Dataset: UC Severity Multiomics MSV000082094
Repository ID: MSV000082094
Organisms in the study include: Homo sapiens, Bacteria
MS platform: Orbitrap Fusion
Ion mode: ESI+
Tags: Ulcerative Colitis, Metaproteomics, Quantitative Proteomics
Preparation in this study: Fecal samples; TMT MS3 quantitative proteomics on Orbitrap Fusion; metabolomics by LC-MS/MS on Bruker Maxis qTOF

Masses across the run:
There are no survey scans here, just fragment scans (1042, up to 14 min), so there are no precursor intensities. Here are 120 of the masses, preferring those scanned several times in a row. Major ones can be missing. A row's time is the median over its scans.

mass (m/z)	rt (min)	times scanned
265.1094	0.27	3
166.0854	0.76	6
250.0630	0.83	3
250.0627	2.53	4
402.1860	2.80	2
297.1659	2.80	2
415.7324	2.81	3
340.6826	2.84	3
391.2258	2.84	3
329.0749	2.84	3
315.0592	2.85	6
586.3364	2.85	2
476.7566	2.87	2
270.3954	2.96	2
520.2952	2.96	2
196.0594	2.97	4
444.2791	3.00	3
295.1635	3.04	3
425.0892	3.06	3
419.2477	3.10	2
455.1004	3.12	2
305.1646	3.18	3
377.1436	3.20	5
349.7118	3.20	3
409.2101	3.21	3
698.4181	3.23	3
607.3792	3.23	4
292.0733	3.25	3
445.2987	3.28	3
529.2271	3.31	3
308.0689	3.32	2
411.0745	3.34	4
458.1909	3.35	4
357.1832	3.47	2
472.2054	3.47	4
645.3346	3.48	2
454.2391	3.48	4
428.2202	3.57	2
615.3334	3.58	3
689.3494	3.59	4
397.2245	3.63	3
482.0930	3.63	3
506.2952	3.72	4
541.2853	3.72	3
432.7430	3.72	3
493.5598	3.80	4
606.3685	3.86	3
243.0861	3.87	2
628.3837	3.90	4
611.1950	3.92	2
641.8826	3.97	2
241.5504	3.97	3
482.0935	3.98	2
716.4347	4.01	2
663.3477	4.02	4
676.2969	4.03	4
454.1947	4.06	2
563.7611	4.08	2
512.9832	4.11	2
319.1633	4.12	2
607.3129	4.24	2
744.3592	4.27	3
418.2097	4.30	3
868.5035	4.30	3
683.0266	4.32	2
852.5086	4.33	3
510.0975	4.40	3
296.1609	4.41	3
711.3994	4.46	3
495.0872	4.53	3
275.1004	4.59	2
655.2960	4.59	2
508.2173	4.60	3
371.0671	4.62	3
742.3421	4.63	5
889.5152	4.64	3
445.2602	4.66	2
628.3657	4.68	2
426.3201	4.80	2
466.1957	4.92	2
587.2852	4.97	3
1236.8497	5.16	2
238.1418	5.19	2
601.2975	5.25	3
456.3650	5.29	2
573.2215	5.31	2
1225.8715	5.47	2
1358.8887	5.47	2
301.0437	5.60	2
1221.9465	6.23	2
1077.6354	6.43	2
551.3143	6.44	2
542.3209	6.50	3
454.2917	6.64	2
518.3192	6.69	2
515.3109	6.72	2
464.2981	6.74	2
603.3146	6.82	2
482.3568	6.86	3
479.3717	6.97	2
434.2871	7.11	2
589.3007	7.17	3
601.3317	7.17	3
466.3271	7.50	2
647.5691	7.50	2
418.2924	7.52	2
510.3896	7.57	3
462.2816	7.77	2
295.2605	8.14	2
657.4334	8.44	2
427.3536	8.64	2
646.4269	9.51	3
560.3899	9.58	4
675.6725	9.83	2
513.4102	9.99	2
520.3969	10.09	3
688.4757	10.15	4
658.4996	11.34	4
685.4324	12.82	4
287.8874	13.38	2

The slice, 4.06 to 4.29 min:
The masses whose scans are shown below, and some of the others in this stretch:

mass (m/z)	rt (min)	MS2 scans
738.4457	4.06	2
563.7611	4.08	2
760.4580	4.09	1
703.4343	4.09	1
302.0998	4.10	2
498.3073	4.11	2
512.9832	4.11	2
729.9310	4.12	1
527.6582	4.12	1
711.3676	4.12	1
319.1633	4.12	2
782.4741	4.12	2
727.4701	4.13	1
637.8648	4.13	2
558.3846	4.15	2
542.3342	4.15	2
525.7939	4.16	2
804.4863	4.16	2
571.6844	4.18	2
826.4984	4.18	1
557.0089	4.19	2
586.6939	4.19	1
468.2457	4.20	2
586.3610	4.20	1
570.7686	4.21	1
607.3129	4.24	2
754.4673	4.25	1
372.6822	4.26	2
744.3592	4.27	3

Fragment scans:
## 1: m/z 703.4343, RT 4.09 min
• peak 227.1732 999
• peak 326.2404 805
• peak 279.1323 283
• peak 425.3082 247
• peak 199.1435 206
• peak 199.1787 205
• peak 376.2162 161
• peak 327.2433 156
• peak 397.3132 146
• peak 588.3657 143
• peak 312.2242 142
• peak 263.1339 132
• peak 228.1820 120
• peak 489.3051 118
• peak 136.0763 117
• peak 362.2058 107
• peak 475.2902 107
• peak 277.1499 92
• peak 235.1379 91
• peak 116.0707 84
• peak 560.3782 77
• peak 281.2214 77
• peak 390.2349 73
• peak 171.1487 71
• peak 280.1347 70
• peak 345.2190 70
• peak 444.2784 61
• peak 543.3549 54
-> Ion C36H59N6O8+, likely [M+H]+ of C36H58N6O8; structure open.
Candidates for C36H58N6O8 [M+H]+, with the chance of each:
  CC(C)CC(N)C(=O)NC(CC(C)C)C(=O)NC(C(=O)NC(C(=O)NC(Cc1ccc(O)cc1)C(=O)N1CCCC1C(=O)O)C(C)C)C(C)C (in silico): 11%
  other: 89%

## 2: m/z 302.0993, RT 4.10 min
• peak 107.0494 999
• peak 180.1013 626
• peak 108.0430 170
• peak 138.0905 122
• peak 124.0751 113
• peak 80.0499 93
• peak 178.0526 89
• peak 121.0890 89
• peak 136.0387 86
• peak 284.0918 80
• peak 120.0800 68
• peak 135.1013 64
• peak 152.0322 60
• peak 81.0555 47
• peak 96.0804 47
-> Ion C16H16NO5+, likely [M+H]+ of C16H15NO5; structure open. Class: Benzene and substituted derivatives.

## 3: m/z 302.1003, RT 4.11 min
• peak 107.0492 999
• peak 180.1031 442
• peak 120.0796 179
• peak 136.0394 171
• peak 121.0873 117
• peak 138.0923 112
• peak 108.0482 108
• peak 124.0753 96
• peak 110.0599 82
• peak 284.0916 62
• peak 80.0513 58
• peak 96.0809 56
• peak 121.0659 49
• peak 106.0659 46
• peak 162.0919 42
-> Ion C16H16NO5+, likely [M+H]+ of C16H15NO5; structure open. Class: Benzene and substituted derivatives.

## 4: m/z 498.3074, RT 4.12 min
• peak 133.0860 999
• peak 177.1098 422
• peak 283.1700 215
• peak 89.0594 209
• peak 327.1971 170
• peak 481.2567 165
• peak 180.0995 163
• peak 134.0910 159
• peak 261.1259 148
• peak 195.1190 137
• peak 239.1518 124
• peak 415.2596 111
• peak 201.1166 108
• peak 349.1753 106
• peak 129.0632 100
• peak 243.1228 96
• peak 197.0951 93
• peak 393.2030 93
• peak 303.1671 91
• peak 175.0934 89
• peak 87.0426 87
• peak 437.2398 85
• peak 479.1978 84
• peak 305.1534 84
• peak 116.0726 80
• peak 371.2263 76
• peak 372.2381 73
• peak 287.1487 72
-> Fragments with one fitting formula: 89.0594 C4H9O2+, 87.0426 C4H7O2+.

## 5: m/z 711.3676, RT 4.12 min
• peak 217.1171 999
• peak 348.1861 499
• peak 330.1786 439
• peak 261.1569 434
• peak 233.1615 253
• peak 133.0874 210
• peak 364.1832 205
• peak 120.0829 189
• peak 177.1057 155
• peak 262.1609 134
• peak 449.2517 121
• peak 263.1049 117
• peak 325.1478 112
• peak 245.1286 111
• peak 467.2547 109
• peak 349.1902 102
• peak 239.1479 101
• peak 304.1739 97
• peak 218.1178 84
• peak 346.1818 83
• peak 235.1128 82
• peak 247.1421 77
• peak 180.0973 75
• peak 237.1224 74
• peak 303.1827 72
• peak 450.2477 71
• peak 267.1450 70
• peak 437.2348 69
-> Ion C36H51N6O9+, likely [M+H]+ of C36H50N6O9; structure open. Class: Polypeptides. This scan alone may not settle the call.

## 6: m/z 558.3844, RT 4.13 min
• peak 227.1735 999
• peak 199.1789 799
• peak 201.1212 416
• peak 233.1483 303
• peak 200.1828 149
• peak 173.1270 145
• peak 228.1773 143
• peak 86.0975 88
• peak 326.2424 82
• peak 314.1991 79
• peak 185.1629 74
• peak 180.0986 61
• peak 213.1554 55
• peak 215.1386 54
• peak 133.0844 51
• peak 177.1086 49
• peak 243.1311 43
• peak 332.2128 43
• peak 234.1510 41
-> Ion C27H52N5O7+, likely [M+H]+ of C27H51N5O7; structure open.

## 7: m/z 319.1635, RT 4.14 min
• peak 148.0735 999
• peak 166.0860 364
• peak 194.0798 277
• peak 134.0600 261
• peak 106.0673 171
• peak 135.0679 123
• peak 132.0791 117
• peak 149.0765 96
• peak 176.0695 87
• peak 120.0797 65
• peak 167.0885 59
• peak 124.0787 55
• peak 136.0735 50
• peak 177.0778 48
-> Ion C17H23N2O4+, likely [M+H]+ of C17H22N2O4; structure open.

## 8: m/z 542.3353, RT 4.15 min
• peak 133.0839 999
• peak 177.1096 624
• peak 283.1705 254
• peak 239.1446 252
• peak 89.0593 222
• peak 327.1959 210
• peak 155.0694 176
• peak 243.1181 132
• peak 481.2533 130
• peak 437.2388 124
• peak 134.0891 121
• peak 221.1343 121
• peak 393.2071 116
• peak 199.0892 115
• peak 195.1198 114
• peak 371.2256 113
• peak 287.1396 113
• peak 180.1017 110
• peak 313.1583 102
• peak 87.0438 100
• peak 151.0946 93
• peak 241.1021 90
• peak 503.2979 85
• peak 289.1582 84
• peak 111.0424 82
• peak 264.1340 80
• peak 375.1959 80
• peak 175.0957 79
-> Fragments with one fitting formula: 89.0593 C4H9O2+, 87.0438 C4H7O2+.

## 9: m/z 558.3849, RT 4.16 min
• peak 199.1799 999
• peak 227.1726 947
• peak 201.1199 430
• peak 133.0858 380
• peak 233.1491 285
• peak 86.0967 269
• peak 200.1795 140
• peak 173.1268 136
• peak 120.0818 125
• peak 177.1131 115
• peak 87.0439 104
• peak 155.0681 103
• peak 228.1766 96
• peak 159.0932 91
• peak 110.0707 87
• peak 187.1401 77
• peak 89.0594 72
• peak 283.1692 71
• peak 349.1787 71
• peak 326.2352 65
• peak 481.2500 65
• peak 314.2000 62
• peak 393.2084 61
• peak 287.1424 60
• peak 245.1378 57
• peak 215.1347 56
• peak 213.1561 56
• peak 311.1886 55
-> Ion C27H52N5O7+, likely [M+H]+ of C27H51N5O7; structure open.

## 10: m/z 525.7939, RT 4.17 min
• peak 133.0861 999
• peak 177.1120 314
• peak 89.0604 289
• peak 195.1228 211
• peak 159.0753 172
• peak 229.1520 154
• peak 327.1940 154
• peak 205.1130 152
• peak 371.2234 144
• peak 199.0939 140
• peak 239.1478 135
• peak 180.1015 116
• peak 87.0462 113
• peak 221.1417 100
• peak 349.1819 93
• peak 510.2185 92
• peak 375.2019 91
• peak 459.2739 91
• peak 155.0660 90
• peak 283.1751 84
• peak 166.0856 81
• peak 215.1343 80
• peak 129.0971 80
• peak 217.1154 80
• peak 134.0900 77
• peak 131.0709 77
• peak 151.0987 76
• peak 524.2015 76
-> Fragments with one fitting formula: 89.0604 C4H9O2+.

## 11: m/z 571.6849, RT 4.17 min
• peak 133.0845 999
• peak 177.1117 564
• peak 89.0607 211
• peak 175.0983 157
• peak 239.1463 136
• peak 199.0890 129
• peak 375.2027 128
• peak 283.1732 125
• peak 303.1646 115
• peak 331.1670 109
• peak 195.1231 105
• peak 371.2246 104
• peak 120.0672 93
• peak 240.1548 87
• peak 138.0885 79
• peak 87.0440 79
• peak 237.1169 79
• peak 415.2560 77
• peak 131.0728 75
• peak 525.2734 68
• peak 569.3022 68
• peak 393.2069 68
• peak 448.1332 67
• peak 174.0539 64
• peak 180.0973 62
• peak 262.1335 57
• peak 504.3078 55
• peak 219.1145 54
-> Fragments with one fitting formula: 89.0607 C4H9O2+, 87.0440 C4H7O2+.

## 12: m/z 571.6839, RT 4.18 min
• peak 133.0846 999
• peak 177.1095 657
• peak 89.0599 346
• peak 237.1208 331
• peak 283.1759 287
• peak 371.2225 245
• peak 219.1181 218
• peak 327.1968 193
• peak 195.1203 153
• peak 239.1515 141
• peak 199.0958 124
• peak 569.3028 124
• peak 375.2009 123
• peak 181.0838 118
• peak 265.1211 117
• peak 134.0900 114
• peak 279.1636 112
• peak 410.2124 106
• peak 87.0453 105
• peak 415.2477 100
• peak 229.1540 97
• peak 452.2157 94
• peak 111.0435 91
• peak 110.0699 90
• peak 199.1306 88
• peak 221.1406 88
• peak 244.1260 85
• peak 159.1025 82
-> Fragments with one fitting formula: 89.0599 C4H9O2+.

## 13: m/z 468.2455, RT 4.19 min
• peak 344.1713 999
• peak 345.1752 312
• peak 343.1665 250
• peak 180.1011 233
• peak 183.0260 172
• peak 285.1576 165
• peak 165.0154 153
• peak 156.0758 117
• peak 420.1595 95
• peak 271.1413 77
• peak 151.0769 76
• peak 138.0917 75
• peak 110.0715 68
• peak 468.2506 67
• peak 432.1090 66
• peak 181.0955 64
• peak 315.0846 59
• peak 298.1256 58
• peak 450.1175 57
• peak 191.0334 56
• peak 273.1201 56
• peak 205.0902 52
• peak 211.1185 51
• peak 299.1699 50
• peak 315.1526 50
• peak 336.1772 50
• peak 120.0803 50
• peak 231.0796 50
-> Ion formula probably C26H34N3O5+. May be an in-source fragment.

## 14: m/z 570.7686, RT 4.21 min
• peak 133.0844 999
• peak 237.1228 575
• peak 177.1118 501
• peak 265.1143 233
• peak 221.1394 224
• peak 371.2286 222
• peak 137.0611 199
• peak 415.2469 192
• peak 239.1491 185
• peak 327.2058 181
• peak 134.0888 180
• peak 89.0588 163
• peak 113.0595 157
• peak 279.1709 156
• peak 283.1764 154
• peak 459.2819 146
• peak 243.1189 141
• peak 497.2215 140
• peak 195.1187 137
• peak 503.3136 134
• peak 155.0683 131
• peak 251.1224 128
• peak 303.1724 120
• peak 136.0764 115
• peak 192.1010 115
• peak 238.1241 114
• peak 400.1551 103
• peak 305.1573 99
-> Fragments with one fitting formula: 136.0764 C8H10NO+, 89.0588 C4H9O2+.

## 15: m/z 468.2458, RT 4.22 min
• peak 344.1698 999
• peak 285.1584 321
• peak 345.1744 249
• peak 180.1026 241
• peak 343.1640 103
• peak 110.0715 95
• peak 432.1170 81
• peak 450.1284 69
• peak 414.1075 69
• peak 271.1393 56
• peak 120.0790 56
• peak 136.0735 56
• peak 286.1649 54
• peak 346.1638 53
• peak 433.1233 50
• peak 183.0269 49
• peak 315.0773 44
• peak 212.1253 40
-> Ion formula probably C26H34N3O5+. May be an in-source fragment.

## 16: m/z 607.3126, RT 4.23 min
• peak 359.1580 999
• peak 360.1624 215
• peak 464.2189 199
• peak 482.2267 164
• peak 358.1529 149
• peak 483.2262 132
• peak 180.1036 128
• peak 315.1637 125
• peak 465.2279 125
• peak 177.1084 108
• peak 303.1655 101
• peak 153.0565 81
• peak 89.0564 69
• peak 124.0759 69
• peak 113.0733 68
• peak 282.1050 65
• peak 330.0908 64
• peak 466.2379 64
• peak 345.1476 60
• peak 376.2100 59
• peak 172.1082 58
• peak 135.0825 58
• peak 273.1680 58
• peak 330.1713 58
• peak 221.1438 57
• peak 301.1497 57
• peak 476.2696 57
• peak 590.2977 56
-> Ion C33H43N4O7+, likely [M+H]+ of C33H42N4O7; structure open. This scan alone may not settle the call.

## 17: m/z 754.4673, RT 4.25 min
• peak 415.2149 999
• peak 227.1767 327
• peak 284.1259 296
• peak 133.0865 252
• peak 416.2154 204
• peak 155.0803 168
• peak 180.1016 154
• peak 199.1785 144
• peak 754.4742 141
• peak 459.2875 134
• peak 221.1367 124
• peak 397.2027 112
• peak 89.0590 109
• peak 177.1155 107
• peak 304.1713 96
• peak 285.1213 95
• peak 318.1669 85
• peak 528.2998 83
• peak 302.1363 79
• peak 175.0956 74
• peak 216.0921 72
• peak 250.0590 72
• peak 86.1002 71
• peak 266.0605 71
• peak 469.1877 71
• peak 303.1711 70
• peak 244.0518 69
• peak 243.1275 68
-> Fragments with one fitting formula: 89.0590 C4H9O2+.

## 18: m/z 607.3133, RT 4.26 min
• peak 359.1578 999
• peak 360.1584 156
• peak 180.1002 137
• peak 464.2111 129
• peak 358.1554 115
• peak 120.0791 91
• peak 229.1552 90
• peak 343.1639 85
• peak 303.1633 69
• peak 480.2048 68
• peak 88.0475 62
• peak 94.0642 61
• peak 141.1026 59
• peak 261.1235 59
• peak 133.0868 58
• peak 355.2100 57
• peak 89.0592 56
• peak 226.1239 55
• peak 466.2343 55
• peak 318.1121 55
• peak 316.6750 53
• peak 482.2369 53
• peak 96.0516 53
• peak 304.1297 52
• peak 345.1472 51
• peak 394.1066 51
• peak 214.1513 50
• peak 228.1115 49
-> Fragments with one fitting formula: 141.1026 C7H13N2O+, 89.0592 C4H9O2+.

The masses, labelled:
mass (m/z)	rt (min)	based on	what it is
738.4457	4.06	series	likely an ethoxylated polymer, in a series 44.026 Da apart in neutral mass
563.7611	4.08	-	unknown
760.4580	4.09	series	likely an ethoxylated polymer, in a series 44.026 Da apart in neutral mass
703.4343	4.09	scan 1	probably C36H58N6O8 [M+H]+
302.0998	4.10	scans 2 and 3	probably C16H15NO5 [M+H]+
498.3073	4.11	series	likely an ethoxylated polymer, in a series 44.026 Da apart in neutral mass
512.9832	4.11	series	likely an ethoxylated polymer, in a series 44.026 Da apart in neutral mass
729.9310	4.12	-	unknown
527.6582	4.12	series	likely an ethoxylated polymer, in a series 44.026 Da apart in neutral mass
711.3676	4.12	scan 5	probably C36H50N6O9 [M+H]+
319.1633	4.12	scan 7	probably C17H22N2O4 [M+H]+
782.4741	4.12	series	likely an ethoxylated polymer, in a series 44.026 Da apart in neutral mass
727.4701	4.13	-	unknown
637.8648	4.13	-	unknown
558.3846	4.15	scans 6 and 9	probably C27H51N5O7 [M+H]+
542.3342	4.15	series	likely an ethoxylated polymer, in a series 44.026 Da apart in neutral mass
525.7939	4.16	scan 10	unknown
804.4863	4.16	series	likely an ethoxylated polymer, in a series 44.026 Da apart in neutral mass
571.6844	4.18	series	likely an ethoxylated polymer, in a series 44.026 Da apart in neutral mass
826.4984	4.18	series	likely an ethoxylated polymer, in a series 44.026 Da apart in neutral mass
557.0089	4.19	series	likely an ethoxylated polymer, in a series 44.026 Da apart in neutral mass
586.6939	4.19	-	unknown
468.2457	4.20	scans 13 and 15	tentatively C26H34N3O5+
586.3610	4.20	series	likely an ethoxylated polymer, in a series 44.026 Da apart in neutral mass
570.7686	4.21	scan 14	unknown
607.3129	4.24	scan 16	probably C33H42N4O7 [M+H]+
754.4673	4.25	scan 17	unknown
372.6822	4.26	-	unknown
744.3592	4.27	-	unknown